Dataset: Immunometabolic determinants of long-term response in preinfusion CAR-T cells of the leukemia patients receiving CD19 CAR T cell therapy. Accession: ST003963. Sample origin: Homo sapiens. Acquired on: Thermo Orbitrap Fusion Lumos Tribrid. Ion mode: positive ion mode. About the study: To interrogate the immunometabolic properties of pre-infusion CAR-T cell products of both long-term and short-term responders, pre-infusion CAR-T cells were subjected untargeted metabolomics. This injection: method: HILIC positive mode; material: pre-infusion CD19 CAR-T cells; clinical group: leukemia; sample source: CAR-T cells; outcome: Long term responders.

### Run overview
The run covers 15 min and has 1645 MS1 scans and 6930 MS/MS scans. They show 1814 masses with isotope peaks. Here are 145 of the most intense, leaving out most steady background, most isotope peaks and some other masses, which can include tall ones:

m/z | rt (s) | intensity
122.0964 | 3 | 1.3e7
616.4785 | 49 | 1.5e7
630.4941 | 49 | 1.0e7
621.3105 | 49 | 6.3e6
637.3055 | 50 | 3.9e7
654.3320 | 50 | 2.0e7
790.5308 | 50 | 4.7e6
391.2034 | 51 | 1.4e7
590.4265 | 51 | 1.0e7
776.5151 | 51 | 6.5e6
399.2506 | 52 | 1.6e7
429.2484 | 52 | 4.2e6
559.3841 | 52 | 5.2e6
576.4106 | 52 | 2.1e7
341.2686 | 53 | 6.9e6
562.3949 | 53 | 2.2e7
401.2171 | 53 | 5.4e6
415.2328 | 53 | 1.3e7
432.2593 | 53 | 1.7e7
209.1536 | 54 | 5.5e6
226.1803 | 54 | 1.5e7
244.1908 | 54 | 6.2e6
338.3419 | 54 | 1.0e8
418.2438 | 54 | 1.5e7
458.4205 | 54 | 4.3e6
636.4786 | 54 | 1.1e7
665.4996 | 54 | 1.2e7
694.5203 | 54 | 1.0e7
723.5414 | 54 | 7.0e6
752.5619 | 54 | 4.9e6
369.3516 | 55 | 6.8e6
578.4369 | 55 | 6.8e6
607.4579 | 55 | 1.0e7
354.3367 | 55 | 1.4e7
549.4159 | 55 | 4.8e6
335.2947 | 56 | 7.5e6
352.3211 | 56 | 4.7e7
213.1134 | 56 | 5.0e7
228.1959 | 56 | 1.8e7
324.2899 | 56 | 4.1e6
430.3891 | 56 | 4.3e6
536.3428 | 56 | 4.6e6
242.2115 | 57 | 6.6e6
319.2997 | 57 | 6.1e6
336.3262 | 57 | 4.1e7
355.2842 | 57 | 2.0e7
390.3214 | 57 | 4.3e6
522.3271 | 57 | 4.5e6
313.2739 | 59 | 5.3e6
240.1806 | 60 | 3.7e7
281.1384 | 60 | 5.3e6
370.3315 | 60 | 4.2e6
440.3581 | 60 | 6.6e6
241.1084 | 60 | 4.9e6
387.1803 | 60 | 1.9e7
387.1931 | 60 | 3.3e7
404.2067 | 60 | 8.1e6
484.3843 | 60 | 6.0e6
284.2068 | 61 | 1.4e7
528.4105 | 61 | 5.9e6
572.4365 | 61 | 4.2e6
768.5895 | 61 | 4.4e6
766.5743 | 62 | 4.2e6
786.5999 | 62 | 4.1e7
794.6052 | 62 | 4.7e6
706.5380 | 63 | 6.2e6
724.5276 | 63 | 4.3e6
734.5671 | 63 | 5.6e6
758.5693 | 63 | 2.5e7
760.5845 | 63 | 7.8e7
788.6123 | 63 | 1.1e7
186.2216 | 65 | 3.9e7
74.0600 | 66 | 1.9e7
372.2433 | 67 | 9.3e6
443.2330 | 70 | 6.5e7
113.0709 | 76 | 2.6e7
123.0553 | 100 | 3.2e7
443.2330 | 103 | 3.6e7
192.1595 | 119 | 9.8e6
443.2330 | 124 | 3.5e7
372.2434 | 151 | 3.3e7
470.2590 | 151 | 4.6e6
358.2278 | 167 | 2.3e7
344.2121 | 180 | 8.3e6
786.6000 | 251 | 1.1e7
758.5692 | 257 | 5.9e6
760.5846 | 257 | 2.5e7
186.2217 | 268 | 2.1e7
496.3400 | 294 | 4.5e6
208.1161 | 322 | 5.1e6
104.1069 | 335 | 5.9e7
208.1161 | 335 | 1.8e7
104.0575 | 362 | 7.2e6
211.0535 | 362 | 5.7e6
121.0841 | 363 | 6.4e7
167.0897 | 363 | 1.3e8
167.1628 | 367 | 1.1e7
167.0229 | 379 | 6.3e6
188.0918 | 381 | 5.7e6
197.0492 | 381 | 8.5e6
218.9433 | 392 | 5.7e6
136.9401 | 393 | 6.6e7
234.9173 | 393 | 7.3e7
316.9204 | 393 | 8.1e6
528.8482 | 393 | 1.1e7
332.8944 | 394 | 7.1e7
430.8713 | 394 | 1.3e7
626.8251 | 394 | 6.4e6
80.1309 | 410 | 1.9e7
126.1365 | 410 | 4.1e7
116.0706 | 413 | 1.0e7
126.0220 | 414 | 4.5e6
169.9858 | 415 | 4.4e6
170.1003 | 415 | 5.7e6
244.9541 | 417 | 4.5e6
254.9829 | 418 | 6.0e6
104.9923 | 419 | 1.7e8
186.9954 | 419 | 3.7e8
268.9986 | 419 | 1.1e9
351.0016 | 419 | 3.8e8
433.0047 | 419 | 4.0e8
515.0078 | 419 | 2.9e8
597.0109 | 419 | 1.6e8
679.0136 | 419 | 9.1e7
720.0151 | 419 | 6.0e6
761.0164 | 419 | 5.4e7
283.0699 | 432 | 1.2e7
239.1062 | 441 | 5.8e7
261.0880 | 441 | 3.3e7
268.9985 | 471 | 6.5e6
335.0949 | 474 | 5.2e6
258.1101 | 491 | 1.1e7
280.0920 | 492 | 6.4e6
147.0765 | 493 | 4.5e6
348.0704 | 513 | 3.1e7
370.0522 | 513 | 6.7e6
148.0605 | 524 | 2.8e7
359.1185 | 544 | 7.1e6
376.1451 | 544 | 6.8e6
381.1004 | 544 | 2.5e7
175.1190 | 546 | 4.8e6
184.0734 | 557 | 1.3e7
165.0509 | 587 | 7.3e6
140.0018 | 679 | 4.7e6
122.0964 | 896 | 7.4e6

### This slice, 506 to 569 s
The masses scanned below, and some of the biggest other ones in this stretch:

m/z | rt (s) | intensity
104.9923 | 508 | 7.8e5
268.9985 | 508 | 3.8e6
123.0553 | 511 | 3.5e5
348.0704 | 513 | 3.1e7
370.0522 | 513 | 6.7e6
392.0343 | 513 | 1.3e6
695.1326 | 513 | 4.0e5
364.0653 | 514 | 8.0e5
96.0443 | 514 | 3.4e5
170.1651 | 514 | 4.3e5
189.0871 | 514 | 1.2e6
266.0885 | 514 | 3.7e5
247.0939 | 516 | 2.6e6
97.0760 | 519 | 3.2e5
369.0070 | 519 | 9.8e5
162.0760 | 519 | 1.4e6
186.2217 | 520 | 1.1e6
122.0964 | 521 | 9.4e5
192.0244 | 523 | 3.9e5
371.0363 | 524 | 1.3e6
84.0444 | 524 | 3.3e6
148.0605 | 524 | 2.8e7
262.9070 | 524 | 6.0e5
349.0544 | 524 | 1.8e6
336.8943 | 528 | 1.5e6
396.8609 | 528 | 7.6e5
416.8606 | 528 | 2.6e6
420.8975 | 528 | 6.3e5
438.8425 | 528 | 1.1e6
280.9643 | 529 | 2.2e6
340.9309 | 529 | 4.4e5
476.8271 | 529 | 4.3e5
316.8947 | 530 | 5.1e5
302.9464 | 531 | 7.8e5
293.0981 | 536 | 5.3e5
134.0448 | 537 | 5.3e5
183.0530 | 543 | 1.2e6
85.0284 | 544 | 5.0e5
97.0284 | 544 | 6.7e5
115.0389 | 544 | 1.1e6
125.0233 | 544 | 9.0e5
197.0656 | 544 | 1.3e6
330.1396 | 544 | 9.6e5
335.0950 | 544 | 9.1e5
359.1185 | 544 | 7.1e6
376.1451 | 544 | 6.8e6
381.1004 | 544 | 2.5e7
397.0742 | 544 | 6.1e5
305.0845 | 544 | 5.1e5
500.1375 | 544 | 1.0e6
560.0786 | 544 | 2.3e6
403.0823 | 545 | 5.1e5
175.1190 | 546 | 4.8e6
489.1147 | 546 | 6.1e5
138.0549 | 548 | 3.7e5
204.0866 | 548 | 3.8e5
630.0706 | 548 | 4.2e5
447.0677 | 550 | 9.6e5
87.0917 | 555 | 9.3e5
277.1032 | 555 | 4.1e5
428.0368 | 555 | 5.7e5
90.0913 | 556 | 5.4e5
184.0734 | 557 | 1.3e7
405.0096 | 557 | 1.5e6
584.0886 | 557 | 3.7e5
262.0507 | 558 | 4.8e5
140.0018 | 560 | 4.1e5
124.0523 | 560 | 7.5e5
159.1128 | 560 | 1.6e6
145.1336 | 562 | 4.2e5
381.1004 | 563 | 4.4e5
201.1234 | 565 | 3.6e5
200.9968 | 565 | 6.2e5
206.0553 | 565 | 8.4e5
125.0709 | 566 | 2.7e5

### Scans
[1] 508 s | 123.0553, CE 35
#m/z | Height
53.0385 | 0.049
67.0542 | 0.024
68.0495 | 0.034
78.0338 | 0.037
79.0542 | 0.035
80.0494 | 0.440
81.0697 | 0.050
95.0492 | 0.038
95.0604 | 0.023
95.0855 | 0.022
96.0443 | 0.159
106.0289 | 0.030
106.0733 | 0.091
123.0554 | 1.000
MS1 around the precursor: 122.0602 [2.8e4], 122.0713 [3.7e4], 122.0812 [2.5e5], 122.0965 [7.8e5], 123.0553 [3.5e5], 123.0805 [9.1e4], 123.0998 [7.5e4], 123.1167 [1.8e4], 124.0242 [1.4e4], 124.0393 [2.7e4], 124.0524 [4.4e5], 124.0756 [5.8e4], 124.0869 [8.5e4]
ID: C6H6N2O, [M+H]+: Nicotinamide or an isomer (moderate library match). NC(=O)c1cccnc1. (Organoheterocyclic compounds / Pyridines and derivatives).
Fragment ions:
  m/z 123.0554 C6H7N2O+ (precursor)
  m/z 106.0289 C6H4NO+ loss of NH3
  m/z 96.0443 C5H6NO+ loss of HCN
  m/z 80.0494 C5H6N+ loss of HNCO
  m/z 78.0338 C5H4N+ loss of CH3NO
  m/z 68.0495 C4H6N+ loss of C2HNO
  m/z 53.0385 C4H5+ loss of C2H2N2O

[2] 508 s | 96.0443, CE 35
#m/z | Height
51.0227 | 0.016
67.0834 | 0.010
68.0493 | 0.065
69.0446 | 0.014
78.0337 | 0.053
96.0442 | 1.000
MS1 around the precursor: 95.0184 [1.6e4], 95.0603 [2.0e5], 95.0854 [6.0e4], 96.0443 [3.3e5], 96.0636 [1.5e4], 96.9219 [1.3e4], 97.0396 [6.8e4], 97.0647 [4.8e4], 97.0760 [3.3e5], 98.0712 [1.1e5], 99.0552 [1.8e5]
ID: Composition C5H6NO+; not identified further. Possibly formed in the source. (p = 1.00).
Fragment ions:
  m/z 96.0442 C5H6NO+ (precursor)
  m/z 78.0337 C5H4N+ loss of H2O
  m/z 68.0493 C4H6N+ loss of CO
  m/z 51.0227 C4H3+ loss of CH3NO

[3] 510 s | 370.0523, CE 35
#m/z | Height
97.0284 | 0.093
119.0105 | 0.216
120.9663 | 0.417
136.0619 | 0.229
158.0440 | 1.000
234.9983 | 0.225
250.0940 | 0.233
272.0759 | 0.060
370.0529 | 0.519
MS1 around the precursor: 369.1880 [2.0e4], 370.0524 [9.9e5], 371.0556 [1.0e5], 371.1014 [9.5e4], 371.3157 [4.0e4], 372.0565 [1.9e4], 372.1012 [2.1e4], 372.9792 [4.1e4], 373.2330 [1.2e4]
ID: [M+Na]+ of adenosine 5'-monophosphate (C10H14N5O7P); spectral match. Nc1ncnc2c1ncn2C1OC(COP(=O)(O)O)C(O)C1O. Compound class: Purine nucleotides.
Fragment ions:
  m/z 370.0529 C10H14N5NaO7P+ (precursor)
  m/z 136.0619 C5H6N5+ protonated adenine
  m/z 119.0105 C5H4NaO2+
  m/z 97.0284 C5H5O2+

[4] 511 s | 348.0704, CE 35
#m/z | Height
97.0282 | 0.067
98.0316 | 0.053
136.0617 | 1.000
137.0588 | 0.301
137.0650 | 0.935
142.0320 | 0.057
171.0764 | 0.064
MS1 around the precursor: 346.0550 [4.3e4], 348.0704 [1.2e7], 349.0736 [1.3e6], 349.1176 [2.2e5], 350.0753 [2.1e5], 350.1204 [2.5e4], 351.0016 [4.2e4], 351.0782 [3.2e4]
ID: Appears at about the same time as scan 3, and together they fit one molecule, C10H14N5O7P, as [M+Na]+ there and [M+H]+ here. Likely adenosine 5'-monophosphate, Nc1ncnc2c1ncn2C1OC(COP(=O)(O)O)C(O)C1O or a close isomer (C10H14N5O7P, [M+H]+). (p = 0.85). Class: Purine nucleotides.
Fragment ions:
  m/z 171.0764 C7H11N2O3+
  m/z 136.0617 C5H6N5+
  m/z 97.0282 C5H5O2+
Possible structures for C10H14N5O7P [M+H]+ (probability):
  adenosine 5'-monophosphate, Nc1ncnc2c1ncn2C1OC(COP(=O)(O)O)C(O)C1O (23%)
  2'-Adenylic acid, Nc1ncnc2c1ncn2C1OC(CO)C(O)C1OP(=O)(O)O (8%)
  3'-AMP, Nc1ncnc2c1ncn2C1OC(CO)C(OP(=O)(O)O)C1O (4%)
  Alpha-adenosine monophosphate, Nc1ncnc2ncn(C3OC(COP(=O)(O)O)C(O)C3O)c12 (3%)
  7-(5-O-phosphono-ribofuranosyl)-7H-purin-2-amine, N=c1nc2ncn(C3OC(COP(=O)(O)O)C(O)C3O)c2c[nH]1 (3%)
  none of these (59%)

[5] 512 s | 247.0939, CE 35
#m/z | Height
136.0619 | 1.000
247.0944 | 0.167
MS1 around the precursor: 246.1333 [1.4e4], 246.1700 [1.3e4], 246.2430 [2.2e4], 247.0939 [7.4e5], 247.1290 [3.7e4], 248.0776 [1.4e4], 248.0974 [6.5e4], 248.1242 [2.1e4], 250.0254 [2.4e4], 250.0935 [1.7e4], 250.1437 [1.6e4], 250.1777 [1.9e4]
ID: Composition C10H11N6O2+; not identified further. (p = 0.95).
Fragment ions:
  m/z 247.0944 C10H11N6O2+ (precursor)
  m/z 136.0619 C5H6N5+
Possible structures for C10H10N6O2 [M+H]+ (probability):
  Nc1ncnc2c1ncn2C1CCC(=O)NC1=O (in silico) (9%)
  O=C1CCC(C(=O)Nc2ncnc3nc[nH]c23)N1 (in silico) (6%)
  none of these (85%)

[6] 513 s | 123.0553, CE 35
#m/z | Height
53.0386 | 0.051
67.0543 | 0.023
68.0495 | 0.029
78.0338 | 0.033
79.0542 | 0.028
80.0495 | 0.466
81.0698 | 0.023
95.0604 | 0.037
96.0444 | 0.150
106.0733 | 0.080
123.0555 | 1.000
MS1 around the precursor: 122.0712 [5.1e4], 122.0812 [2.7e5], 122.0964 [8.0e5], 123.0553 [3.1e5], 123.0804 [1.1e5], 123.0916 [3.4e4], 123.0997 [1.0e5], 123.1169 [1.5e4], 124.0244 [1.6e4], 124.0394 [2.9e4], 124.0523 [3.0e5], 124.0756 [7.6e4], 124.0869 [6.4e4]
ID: Nicotinamide, C6H6N2O, [M+H]+, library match (level 2). SMILES NC(=O)c1cccnc1. (Pyridines and derivatives).
Fragment ions:
  m/z 123.0555 C6H7N2O+ (precursor)
  m/z 96.0444 C5H6NO+ loss of HCN
  m/z 80.0495 C5H6N+ loss of HNCO
  m/z 78.0338 C5H4N+ loss of CH3NO
  m/z 68.0495 C4H6N+ loss of C2HNO
  m/z 53.0386 C4H5+ loss of C2H2N2O

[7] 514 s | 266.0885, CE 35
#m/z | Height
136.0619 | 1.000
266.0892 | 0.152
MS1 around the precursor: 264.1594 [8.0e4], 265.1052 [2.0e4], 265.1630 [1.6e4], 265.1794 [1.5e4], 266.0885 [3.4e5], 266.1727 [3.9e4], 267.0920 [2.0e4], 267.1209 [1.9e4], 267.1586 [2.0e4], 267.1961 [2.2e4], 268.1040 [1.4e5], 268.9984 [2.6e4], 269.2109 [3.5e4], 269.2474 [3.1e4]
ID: Tentatively Adenosine dialdehyde, Nc1ncnc2c1ncn2C(C=O)OC(C=O)CO (C10H11N5O4, [M+H]+). (p = 0.54). Class: Imidazopyrimidines.
Fragment ions:
  m/z 266.0892 C10H12N5O4+ (precursor)
  m/z 136.0619 C5H6N5+
Possible structures for C10H11N5O4 [M+H]+ (probability):
  Adenosine dialdehyde, Nc1ncnc2c1ncn2C(C=O)OC(C=O)CO (54%)
  5'-dehydroadenosine, Nc1ncnc2c1ncn2C1OC(C=O)C(O)C1O (10%)
  none of these (36%)

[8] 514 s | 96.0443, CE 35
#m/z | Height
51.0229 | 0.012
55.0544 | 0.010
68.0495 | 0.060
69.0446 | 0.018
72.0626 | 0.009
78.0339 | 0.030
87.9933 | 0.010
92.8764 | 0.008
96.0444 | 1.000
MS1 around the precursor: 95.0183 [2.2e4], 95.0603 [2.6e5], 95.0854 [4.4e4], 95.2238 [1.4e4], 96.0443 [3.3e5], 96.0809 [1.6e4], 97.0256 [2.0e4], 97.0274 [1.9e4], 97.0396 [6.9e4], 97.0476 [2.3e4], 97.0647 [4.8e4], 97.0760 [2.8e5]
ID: Composition C5H6NO+; not identified further. Possibly formed in the source. (p = 1.00).
Fragment ions:
  m/z 96.0444 C5H6NO+ (precursor)
  m/z 78.0339 C5H4N+ loss of H2O
  m/z 68.0495 C4H6N+ loss of CO
  m/z 51.0229 C4H3+ loss of CH3NO

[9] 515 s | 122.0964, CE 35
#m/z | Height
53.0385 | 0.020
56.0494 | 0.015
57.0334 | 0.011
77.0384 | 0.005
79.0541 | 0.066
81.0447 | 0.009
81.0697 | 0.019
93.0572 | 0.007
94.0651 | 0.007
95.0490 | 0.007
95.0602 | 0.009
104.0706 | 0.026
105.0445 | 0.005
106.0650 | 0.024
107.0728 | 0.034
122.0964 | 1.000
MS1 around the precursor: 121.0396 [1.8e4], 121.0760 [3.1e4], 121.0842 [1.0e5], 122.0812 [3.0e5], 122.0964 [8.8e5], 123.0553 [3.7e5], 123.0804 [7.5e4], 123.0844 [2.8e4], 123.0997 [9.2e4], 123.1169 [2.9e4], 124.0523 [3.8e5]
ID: C8H12N+; most likely C8H11N as [M+H]+. No structure assigned. (p = 0.98). Class: Pyridines and derivatives.
Fragment ions:
  m/z 122.0964 C8H12N+ (precursor)
  m/z 107.0728 C7H9N+•
  m/z 106.0650 C7H8N+ loss of CH4
  m/z 94.0651 C6H8N+ loss of C2H4
  m/z 93.0572 C6H7N+•
  m/z 81.0697 C6H9+ loss of C2H3N
  m/z 79.0541 C6H7+ loss of C2H5N
  m/z 77.0384 C6H5+ loss of C2H7N
  m/z 56.0494 C3H6N+ loss of C5H6
  m/z 53.0385 C4H5+ loss of C4H7N
Possible structures for C8H11N [M+H]+ (probability):
  2,4,6-Trimethylpyridine, Cc1cc(C)nc(C)c1 (41%)
  2,3,6-trimethylpyridine, Cc1ccc(C)c(C)n1 (6%)
  none of these (53%)

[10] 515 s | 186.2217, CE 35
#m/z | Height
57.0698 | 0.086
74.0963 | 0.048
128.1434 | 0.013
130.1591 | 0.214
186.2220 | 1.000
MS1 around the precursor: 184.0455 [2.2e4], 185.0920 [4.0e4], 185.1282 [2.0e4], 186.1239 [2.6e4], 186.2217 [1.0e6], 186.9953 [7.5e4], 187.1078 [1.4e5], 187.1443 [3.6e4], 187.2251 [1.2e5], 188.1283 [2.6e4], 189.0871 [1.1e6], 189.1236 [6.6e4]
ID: Composition C12H28N+; not identified further. (p = 1.00). Class: Organonitrogen compounds.
Fragment ions:
  m/z 186.2220 C12H28N+ (precursor)
  m/z 130.1591 C8H20N+ loss of C4H8
  m/z 128.1434 C8H18N+ loss of C4H10
  m/z 74.0963 C4H12N+
  m/z 57.0698 C4H9+

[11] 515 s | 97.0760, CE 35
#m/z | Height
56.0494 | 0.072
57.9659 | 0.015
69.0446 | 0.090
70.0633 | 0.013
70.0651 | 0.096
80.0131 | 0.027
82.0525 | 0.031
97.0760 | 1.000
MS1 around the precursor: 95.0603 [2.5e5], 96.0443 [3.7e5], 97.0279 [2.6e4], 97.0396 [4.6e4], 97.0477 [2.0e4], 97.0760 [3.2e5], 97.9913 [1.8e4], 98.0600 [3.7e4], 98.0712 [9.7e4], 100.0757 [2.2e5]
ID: Composition C5H9N2+; not identified further. (p = 1.00).
Fragment ions:
  m/z 97.0760 C5H9N2+ (precursor)
  m/z 70.0651 C4H8N+ loss of HCN
  m/z 69.0446 C3H5N2+ loss of C2H4
  m/z 56.0494 C3H6N+ loss of C2H3N

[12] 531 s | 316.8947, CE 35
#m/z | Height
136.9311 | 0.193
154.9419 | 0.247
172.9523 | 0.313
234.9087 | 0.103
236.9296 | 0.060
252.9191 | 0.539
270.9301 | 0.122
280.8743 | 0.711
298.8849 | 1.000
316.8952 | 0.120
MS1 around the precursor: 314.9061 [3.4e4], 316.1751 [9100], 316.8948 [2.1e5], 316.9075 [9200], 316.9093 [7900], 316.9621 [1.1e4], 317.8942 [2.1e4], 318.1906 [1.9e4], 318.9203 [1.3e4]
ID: Likely inorganic or metal-containing ion. (p = 0.80)

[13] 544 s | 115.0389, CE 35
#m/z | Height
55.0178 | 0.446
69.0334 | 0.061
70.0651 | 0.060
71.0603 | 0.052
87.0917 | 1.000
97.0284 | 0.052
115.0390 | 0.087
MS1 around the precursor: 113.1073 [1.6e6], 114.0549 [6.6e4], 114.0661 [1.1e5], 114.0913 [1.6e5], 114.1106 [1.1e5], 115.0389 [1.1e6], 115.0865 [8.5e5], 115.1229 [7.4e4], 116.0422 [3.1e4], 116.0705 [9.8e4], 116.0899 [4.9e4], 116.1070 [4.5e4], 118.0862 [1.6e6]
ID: Composition C5H7O3+; not identified further. Possibly formed in the source. Some main peaks are unassigned, so the spectrum may be mixed.

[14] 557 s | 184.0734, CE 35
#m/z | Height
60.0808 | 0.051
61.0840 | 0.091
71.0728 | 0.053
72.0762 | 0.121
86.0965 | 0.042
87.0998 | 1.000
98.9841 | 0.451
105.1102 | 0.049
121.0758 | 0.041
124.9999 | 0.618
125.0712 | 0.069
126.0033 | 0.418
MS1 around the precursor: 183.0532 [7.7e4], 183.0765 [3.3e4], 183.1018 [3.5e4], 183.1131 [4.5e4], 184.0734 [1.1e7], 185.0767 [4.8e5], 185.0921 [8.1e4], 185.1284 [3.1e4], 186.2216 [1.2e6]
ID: Composition C5H15NO4P+; not identified further. Some main peaks are unassigned, so the spectrum may be mixed.

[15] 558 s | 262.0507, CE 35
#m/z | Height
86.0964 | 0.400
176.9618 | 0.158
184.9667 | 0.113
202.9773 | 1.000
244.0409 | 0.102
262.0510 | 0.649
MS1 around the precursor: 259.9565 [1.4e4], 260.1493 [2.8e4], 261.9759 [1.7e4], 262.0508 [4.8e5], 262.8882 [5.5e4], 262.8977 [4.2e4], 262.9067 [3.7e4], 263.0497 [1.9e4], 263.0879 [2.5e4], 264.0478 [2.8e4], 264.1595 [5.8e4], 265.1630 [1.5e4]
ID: Neutral losses: H2O to 244.0409, C3H9N to 202.9773. Candidate ion formulas, none certain: C10H14Cl2N3O+, score 0.45; C9H14ClN3O2P+, score 0.19; C6H17NO6PS+, score 0.18. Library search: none.

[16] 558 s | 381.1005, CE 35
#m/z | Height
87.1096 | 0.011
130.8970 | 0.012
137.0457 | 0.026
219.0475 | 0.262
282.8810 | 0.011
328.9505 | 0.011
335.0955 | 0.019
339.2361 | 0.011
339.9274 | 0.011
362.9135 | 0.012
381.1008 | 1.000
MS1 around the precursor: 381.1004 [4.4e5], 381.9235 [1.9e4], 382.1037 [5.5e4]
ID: [M+Na]+ of C12H22O12; a weak lead is Lactobionic acid, O=C(O)C(O)C(O)C(OC1OC(CO)C(O)C(O)C1O)C(O)CO or something close to it. This scan alone may not settle the call. (p = 0.59).
Fragment ions:
  m/z 381.1008 C12H22NaO12+ (precursor)
  m/z 335.0955 C11H20NaO10+ loss of CH2O2
  m/z 219.0475 C6H12NaO7+

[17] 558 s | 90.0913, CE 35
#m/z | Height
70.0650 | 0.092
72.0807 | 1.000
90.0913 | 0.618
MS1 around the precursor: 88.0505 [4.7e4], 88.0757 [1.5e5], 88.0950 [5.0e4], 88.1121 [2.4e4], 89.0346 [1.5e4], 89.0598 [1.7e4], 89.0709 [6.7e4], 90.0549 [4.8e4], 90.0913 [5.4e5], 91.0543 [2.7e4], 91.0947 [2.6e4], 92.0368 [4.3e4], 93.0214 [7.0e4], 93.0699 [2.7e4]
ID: Tentatively Dimethylethanolamine, CN(C)CCO (C4H11NO, [M+H]+). (p = 0.67). Class: Organonitrogen compounds.
Fragment ions:
  m/z 90.0913 C4H12NO+ (precursor)
  m/z 72.0807 C4H10N+ loss of H2O
Possible structures for C4H11NO [M+H]+ (probability):
  Dimethylethanolamine, CN(C)CCO (67%)
  none of these (33%)

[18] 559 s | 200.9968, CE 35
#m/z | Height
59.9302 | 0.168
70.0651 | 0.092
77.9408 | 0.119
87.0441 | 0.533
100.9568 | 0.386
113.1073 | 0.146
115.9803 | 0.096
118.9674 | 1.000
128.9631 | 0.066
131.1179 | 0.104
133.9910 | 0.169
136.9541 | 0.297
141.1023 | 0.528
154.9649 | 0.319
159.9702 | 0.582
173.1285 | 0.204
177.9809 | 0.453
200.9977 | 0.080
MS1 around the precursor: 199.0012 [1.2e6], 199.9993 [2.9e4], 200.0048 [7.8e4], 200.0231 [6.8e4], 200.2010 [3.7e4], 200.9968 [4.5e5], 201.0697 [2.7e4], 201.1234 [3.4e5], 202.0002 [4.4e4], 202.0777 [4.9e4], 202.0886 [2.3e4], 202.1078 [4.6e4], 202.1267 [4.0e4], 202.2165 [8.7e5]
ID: Likely inorganic or metal-containing ion. (p = 0.80)

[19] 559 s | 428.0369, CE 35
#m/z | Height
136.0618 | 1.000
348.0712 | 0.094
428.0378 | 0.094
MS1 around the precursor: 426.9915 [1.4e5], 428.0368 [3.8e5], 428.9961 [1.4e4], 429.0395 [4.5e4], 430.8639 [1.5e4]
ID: Tentatively Adenosine 5'-diphosphate, Nc1ncnc2c1ncn2C1OC(COP(=O)(O)OP(=O)(O)O)C(O)C1O (C10H15N5O10P2, [M+H]+). (p = 0.61). Class: Purine nucleotides.
Fragment ions:
  m/z 428.0378 C10H16N5O10P2+ (precursor)
  m/z 348.0712 C10H15N5O7P+ loss of HPO3
  m/z 136.0618 C5H6N5+
Possible structures for C10H15N5O10P2 [M+H]+ (probability):
  Adenosine 5'-diphosphate, Nc1ncnc2c1ncn2C1OC(COP(=O)(O)OP(=O)(O)O)C(O)C1O (61%)
  Adenosine 3',5'-diphosphate, Nc1ncnc2c1ncn2C1OC(COP(=O)(O)O)C(OP(=O)(O)O)C1O (5%)
  none of these (34%)

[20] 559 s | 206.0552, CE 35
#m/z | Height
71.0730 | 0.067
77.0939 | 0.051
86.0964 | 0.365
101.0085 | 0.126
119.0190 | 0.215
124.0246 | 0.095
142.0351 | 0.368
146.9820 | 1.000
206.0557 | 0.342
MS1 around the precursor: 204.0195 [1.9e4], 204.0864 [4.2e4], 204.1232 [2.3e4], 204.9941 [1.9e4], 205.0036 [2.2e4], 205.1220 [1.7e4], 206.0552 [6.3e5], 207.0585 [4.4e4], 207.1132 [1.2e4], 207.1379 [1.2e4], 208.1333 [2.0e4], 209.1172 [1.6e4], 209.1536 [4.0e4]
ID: Likely Phosphocholine, C[N+](C)(C)CCOP(=O)([O-])O (C5H14NO4P, [M+Na]+). (p = 0.82). Class: Organic phosphoric acids and derivatives.
Fragment ions:
  m/z 206.0557 C5H14NNaO4P+ (precursor)
  m/z 146.9820 C2H5NaO4P+ loss of C3H9N
  m/z 86.0964 C5H12N+
Possible structures for C5H14NO4P [M+Na]+ (probability):
  Phosphocholine, C[N+](C)(C)CCOP(=O)([O-])O (82%)
  none of these (18%)

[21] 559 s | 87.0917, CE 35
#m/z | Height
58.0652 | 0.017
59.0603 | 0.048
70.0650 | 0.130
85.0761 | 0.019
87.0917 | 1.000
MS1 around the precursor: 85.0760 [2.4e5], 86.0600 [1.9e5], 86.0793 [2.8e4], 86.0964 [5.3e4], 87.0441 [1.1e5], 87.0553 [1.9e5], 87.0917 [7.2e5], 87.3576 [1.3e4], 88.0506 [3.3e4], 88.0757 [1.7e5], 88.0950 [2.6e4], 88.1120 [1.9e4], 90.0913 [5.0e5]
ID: [M+H]+ of C4H10N2; a weak lead is Piperazine, C1CNCCN1 or something close to it. (p = 0.53).
Fragment ions:
  m/z 87.0917 C4H11N2+ (precursor)
  m/z 70.0650 C4H8N+ loss of NH3
  m/z 59.0603 C2H7N2+ loss of C2H4
  m/z 58.0652 C3H8N+ loss of CH3N
Possible structures for C4H10N2 [M+H]+ (probability):
  Piperazine, C1CNCCN1 (48%)
  none of these (52%)

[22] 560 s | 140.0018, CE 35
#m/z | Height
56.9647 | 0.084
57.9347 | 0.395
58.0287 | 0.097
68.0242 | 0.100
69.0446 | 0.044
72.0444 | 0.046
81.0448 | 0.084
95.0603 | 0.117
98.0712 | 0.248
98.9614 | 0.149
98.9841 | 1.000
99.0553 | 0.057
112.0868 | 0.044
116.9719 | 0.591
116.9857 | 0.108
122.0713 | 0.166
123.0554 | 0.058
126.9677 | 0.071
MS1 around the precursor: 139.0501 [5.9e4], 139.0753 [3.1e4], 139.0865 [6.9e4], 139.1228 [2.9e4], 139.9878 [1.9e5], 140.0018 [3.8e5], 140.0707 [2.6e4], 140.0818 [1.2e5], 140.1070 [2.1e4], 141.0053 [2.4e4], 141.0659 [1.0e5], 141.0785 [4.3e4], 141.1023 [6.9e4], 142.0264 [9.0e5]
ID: Likely inorganic or metal-containing ion. This scan alone may not settle the call. (p = 0.78)

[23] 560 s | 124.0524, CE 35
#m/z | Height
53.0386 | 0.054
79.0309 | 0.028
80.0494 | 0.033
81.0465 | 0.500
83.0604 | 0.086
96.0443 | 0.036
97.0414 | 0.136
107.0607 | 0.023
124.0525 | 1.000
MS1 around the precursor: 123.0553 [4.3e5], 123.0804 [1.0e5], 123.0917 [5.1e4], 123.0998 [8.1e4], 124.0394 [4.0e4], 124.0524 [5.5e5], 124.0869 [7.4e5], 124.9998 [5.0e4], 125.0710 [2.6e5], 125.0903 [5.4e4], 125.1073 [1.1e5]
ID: Neutral losses: HNCO to 81.0465. Small ions: 96.0443 C5H6NO+, 80.0494 C5H6N+, 53.0386 C4H5+. No formula scored well. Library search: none. The spectrum may be mixed.

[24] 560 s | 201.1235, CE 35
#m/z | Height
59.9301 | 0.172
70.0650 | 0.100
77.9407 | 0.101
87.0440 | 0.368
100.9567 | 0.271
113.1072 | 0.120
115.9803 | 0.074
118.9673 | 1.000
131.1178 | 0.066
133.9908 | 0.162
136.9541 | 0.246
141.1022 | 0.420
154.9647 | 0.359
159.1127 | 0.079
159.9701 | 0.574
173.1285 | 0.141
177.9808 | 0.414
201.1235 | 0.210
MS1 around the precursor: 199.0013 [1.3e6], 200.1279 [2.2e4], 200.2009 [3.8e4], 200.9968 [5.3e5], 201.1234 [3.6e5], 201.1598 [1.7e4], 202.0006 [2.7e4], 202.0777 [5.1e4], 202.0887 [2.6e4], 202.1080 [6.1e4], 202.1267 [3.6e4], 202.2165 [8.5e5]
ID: Ion formula probably C9H17N2O3+. Some main peaks are unassigned, so the spectrum may be mixed. The spectrum may be mixed.

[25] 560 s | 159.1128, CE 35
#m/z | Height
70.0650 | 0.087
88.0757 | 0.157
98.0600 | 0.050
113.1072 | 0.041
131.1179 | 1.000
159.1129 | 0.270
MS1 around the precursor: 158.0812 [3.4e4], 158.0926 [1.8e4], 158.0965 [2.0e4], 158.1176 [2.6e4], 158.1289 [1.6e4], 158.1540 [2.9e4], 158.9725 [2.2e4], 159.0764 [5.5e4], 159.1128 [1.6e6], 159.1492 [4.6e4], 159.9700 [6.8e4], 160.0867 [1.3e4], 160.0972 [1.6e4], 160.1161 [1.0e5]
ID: Likely 4-(2-hydroxyethyl)piperazine-1-carbaldehyde, O=CN1CCN(CCO)CC1 (C7H14N2O2, [M+H]+). (p = 0.74). Class: Diazinanes.
Fragment ions:
  m/z 159.1129 C7H15N2O2+ (precursor)
  m/z 131.1179 C6H15N2O+ loss of CO
  m/z 113.1072 C6H13N2+ loss of CH2O2
  m/z 98.0600 C5H8NO+ loss of C2H7NO
  m/z 88.0757 C4H10NO+ loss of C3H5NO
  m/z 70.0650 C4H8N+ loss of C3H7NO2
Possible structures for C7H14N2O2 [M+H]+ (probability):
  4-(2-hydroxyethyl)piperazine-1-carbaldehyde, O=CN1CCN(CCO)CC1 (74%)
  1-(2-hydroxyethyl)-3-methylpiperazin-2-one, CC1NCCN(CCO)C1=O (3%)
  none of these (23%)

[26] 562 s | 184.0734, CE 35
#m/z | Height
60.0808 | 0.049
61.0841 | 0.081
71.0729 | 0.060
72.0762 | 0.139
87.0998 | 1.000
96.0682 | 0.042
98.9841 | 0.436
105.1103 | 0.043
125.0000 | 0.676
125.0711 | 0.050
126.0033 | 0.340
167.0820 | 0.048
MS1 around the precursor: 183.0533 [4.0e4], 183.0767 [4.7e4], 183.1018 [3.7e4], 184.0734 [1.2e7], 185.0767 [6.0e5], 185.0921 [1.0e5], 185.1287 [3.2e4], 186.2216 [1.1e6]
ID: Composition C5H15NO4P+; not identified further. Some main peaks are unassigned, so the spectrum may be mixed.

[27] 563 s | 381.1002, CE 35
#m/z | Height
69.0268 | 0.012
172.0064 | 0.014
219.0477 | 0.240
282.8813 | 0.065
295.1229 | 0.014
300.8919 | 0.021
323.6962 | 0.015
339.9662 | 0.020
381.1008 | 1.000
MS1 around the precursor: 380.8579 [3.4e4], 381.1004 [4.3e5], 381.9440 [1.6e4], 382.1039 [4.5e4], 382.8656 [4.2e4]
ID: [M+Na]+ of C12H22O12; a weak lead is Lactobionic acid, O=C(O)C(O)C(O)C(OC1OC(CO)C(O)C(O)C1O)C(O)CO or something close to it. (p = 0.63).
Fragment ions:
  m/z 381.1008 C12H22NaO12+ (precursor)
  m/z 219.0477 C6H12NaO7+

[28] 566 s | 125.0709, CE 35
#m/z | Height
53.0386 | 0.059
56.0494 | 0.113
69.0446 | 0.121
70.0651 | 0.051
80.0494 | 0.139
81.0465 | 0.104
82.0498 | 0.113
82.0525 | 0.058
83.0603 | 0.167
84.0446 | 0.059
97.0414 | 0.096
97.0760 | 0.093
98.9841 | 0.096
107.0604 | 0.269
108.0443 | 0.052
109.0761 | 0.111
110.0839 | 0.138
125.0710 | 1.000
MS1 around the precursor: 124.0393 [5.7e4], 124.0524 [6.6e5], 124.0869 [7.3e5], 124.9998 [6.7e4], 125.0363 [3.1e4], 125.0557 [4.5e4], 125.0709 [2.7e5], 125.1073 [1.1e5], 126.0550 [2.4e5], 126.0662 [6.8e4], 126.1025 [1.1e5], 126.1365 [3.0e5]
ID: Composition C6H9N2O+; not identified further. (p = 0.94).
Fragment ions:
  m/z 125.0710 C6H9N2O+ (precursor)
  m/z 108.0443 C6H6NO+ loss of NH3
  m/z 107.0604 C6H7N2+ loss of H2O
  m/z 97.0760 C5H9N2+ loss of CO
  m/z 84.0446 C4H6NO+ loss of C2H3N
  m/z 83.0603 C4H7N2+ loss of C2H2O
  m/z 80.0494 C5H6N+ loss of CH3NO
  m/z 70.0651 C4H8N+ loss of C2HNO
  m/z 69.0446 C3H5N2+ loss of C3H4O
  m/z 56.0494 C3H6N+ loss of C3H3NO
  m/z 53.0386 C4H5+ loss of C2H4N2O
Possible structures for C6H8N2O [M+H]+ (probability):
  Cn1cnc(CC=O)c1 (39%)
  2,4-diaminophenol, Nc1ccc(O)c(N)c1 (13%)
  7-methyl-1,4-dihydro-1,4-diazepin-5-one, CC1=CC(=O)NC=CN1 (6%)
  none of these (42%)

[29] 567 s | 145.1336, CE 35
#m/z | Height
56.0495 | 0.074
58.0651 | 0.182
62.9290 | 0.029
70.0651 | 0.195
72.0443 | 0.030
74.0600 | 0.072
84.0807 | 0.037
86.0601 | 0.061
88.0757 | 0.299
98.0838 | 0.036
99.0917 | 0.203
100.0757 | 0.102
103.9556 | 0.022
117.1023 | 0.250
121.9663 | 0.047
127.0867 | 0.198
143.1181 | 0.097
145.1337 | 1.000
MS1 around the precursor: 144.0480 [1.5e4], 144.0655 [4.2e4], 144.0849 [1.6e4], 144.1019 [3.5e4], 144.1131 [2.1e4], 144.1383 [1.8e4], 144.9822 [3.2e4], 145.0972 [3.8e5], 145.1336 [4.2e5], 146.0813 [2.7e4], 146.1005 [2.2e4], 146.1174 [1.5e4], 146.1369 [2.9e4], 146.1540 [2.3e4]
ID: C7H17N2O+; most likely C7H16N2O as [M+H]+. No structure assigned. (p = 0.99).
Fragment ions:
  m/z 145.1337 C7H17N2O+ (precursor)
  m/z 117.1023 C5H13N2O+ loss of C2H4
  m/z 100.0757 C5H10NO+ loss of C2H7N
  m/z 99.0917 C5H11N2+ loss of C2H6O
  m/z 88.0757 C4H10NO+ loss of C3H7N
  m/z 86.0601 C4H8NO+ loss of C3H9N
  m/z 84.0807 C5H10N+ loss of C2H7NO
  m/z 74.0600 C3H8NO+ loss of C4H9N
  m/z 72.0443 C3H6NO+ loss of C4H11N
  m/z 70.0651 C4H8N+ loss of C3H9NO
  m/z 58.0651 C3H8N+ loss of C4H9NO
  m/z 56.0495 C3H6N+ loss of C4H11NO
Possible structures for C7H16N2O [M+H]+ (probability):
  2-(4-methylpiperazin-1-yl)ethanol, CN1CCN(CCO)CC1 (50%)
  2-(1,4-diazepan-1-yl)ethanol, OCCN1CCCNCC1 (9%)
  none of these (41%)

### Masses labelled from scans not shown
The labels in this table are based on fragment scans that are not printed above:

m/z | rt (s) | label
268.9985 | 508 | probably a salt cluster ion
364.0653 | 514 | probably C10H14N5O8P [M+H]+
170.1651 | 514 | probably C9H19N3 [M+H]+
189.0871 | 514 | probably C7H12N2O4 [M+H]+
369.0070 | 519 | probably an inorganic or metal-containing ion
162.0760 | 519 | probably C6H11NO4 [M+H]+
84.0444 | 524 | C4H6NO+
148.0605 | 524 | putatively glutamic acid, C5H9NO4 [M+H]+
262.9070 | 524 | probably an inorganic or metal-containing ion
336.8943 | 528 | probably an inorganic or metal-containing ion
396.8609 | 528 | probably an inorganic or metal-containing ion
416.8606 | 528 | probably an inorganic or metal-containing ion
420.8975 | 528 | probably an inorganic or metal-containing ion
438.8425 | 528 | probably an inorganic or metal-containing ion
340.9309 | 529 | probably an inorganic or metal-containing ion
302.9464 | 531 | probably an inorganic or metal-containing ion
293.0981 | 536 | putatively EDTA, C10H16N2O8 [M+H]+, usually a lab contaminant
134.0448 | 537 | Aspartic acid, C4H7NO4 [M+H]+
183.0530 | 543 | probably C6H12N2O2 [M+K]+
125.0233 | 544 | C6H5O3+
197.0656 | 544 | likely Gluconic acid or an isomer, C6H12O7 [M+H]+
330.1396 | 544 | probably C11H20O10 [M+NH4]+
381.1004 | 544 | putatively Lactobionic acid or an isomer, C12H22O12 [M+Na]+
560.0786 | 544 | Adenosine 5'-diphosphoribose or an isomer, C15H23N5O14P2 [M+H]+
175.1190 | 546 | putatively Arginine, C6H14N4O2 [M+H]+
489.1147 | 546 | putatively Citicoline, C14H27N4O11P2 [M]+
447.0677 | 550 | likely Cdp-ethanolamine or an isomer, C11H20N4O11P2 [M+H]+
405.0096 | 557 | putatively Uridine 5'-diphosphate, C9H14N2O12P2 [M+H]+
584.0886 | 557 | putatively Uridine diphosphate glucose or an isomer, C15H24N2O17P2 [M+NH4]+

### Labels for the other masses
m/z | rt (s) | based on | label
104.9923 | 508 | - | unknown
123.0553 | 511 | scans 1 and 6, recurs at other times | putatively Nicotinamide, C6H6N2O [M+H]+ (perhaps background, or a peak's tail)
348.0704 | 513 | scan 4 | likely adenosine 5'-monophosphate or an isomer, C10H14N5O7P [M+H]+
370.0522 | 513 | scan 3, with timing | probably [M+Na]+ of the molecule that gives 348.0704 (likely adenosine 5'-monophosphate or an isomer)
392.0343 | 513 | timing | probably [M+2Na-H]+ of the molecule that gives 348.0704 (likely adenosine 5'-monophosphate or an isomer)
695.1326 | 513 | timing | probably [2M+H]+ of the molecule that gives 348.0704 (likely adenosine 5'-monophosphate or an isomer)
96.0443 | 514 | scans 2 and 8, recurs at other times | C5H6NO+ (perhaps background, or a peak's tail)
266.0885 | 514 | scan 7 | tentatively Adenosine dialdehyde, C10H11N5O4 [M+H]+
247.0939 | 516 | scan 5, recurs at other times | C10H11N6O2+ (perhaps background, or a peak's tail)
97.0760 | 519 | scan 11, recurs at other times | C5H9N2+ (perhaps background, or a peak's tail)
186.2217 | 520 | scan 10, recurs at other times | C12H28N+ (perhaps background, or a peak's tail)
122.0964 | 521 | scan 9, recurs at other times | probably C8H11N [M+H]+ (perhaps background, or a peak's tail)
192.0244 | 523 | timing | probably [M+2Na-H]+ of the molecule that gives 148.0605 (putatively glutamic acid)
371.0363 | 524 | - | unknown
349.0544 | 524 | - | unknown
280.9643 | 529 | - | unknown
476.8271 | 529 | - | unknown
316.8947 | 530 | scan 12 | probably an inorganic or metal-containing ion
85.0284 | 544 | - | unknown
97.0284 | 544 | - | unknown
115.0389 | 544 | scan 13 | probably C5H7O3+ (the spectrum may be mixed)
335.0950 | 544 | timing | probably [M+Na]+ of the molecule that gives 330.1396 (C11H20O10)
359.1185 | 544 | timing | probably [M+H]+ of the molecule that gives 381.1004 (putatively Lactobionic acid or an isomer)
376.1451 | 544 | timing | probably [M+NH4]+ of the molecule that gives 381.1004 (putatively Lactobionic acid or an isomer)
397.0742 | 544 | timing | probably [M+K]+ of the molecule that gives 381.1004 (putatively Lactobionic acid or an isomer)
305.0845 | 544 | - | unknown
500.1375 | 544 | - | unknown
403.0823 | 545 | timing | probably [M+2Na-H]+ of the molecule that gives 381.1004 (putatively Lactobionic acid or an isomer)
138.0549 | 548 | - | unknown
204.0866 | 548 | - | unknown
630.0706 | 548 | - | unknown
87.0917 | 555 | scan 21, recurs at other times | tentatively Piperazine or an isomer, C4H10N2 [M+H]+ (perhaps background, or a peak's tail)
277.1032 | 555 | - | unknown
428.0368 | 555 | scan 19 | tentatively Adenosine 5'-diphosphate, C10H15N5O10P2 [M+H]+
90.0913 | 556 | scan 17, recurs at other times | tentatively Dimethylethanolamine, C4H11NO [M+H]+ (perhaps background, or a peak's tail)
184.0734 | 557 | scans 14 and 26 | probably C5H15NO4P+ (the spectrum may be mixed)
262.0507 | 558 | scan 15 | unknown
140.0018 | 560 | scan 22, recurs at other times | probably an inorganic or metal-containing ion (perhaps background, or a peak's tail)
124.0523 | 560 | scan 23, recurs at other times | unknown (perhaps background, or a peak's tail)
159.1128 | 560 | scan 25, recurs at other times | likely 4-(2-hydroxyethyl)piperazine-1-carbaldehyde, C7H14N2O2 [M+H]+, usually a lab contaminant (perhaps background, or a peak's tail)
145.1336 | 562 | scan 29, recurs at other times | probably C7H16N2O [M+H]+ (perhaps background, or a peak's tail)
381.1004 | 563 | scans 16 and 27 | tentatively Lactobionic acid or an isomer, C12H22O12 [M+Na]+
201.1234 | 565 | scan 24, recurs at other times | tentatively C9H17N2O3+ (the spectrum may be mixed) (perhaps background, or a peak's tail)
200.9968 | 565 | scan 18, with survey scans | probably an isotope peak of 199.0012
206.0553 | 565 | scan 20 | likely Phosphocholine, C5H14NO4P [M+Na]+
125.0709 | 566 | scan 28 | C6H9N2O+

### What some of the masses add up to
- At 513 s, 4 masses probably come from one molecule, likely adenosine 5'-monophosphate or an isomer (C10H14N5O7P): 348.0704 [M+H]+, 370.0522 [M+Na]+, 392.0343 [M+2Na-H]+ and 695.1326 [2M+H]+.
- At 524 s, 2 masses probably come from one molecule, putatively glutamic acid (C5H9NO4): 148.0605 [M+H]+ and 192.0244 [M+2Na-H]+.
- At 544 s, 5 masses probably come from one molecule, putatively Lactobionic acid or an isomer (C12H22O12): 381.1004 [M+Na]+, 359.1185 [M+H]+, 376.1451 [M+NH4]+, 397.0742 [M+K]+ and 403.0823 [M+2Na-H]+.
- At 544 s, 2 masses probably come from one molecule, C11H20O10: 330.1396 [M+NH4]+ and 335.0950 [M+Na]+.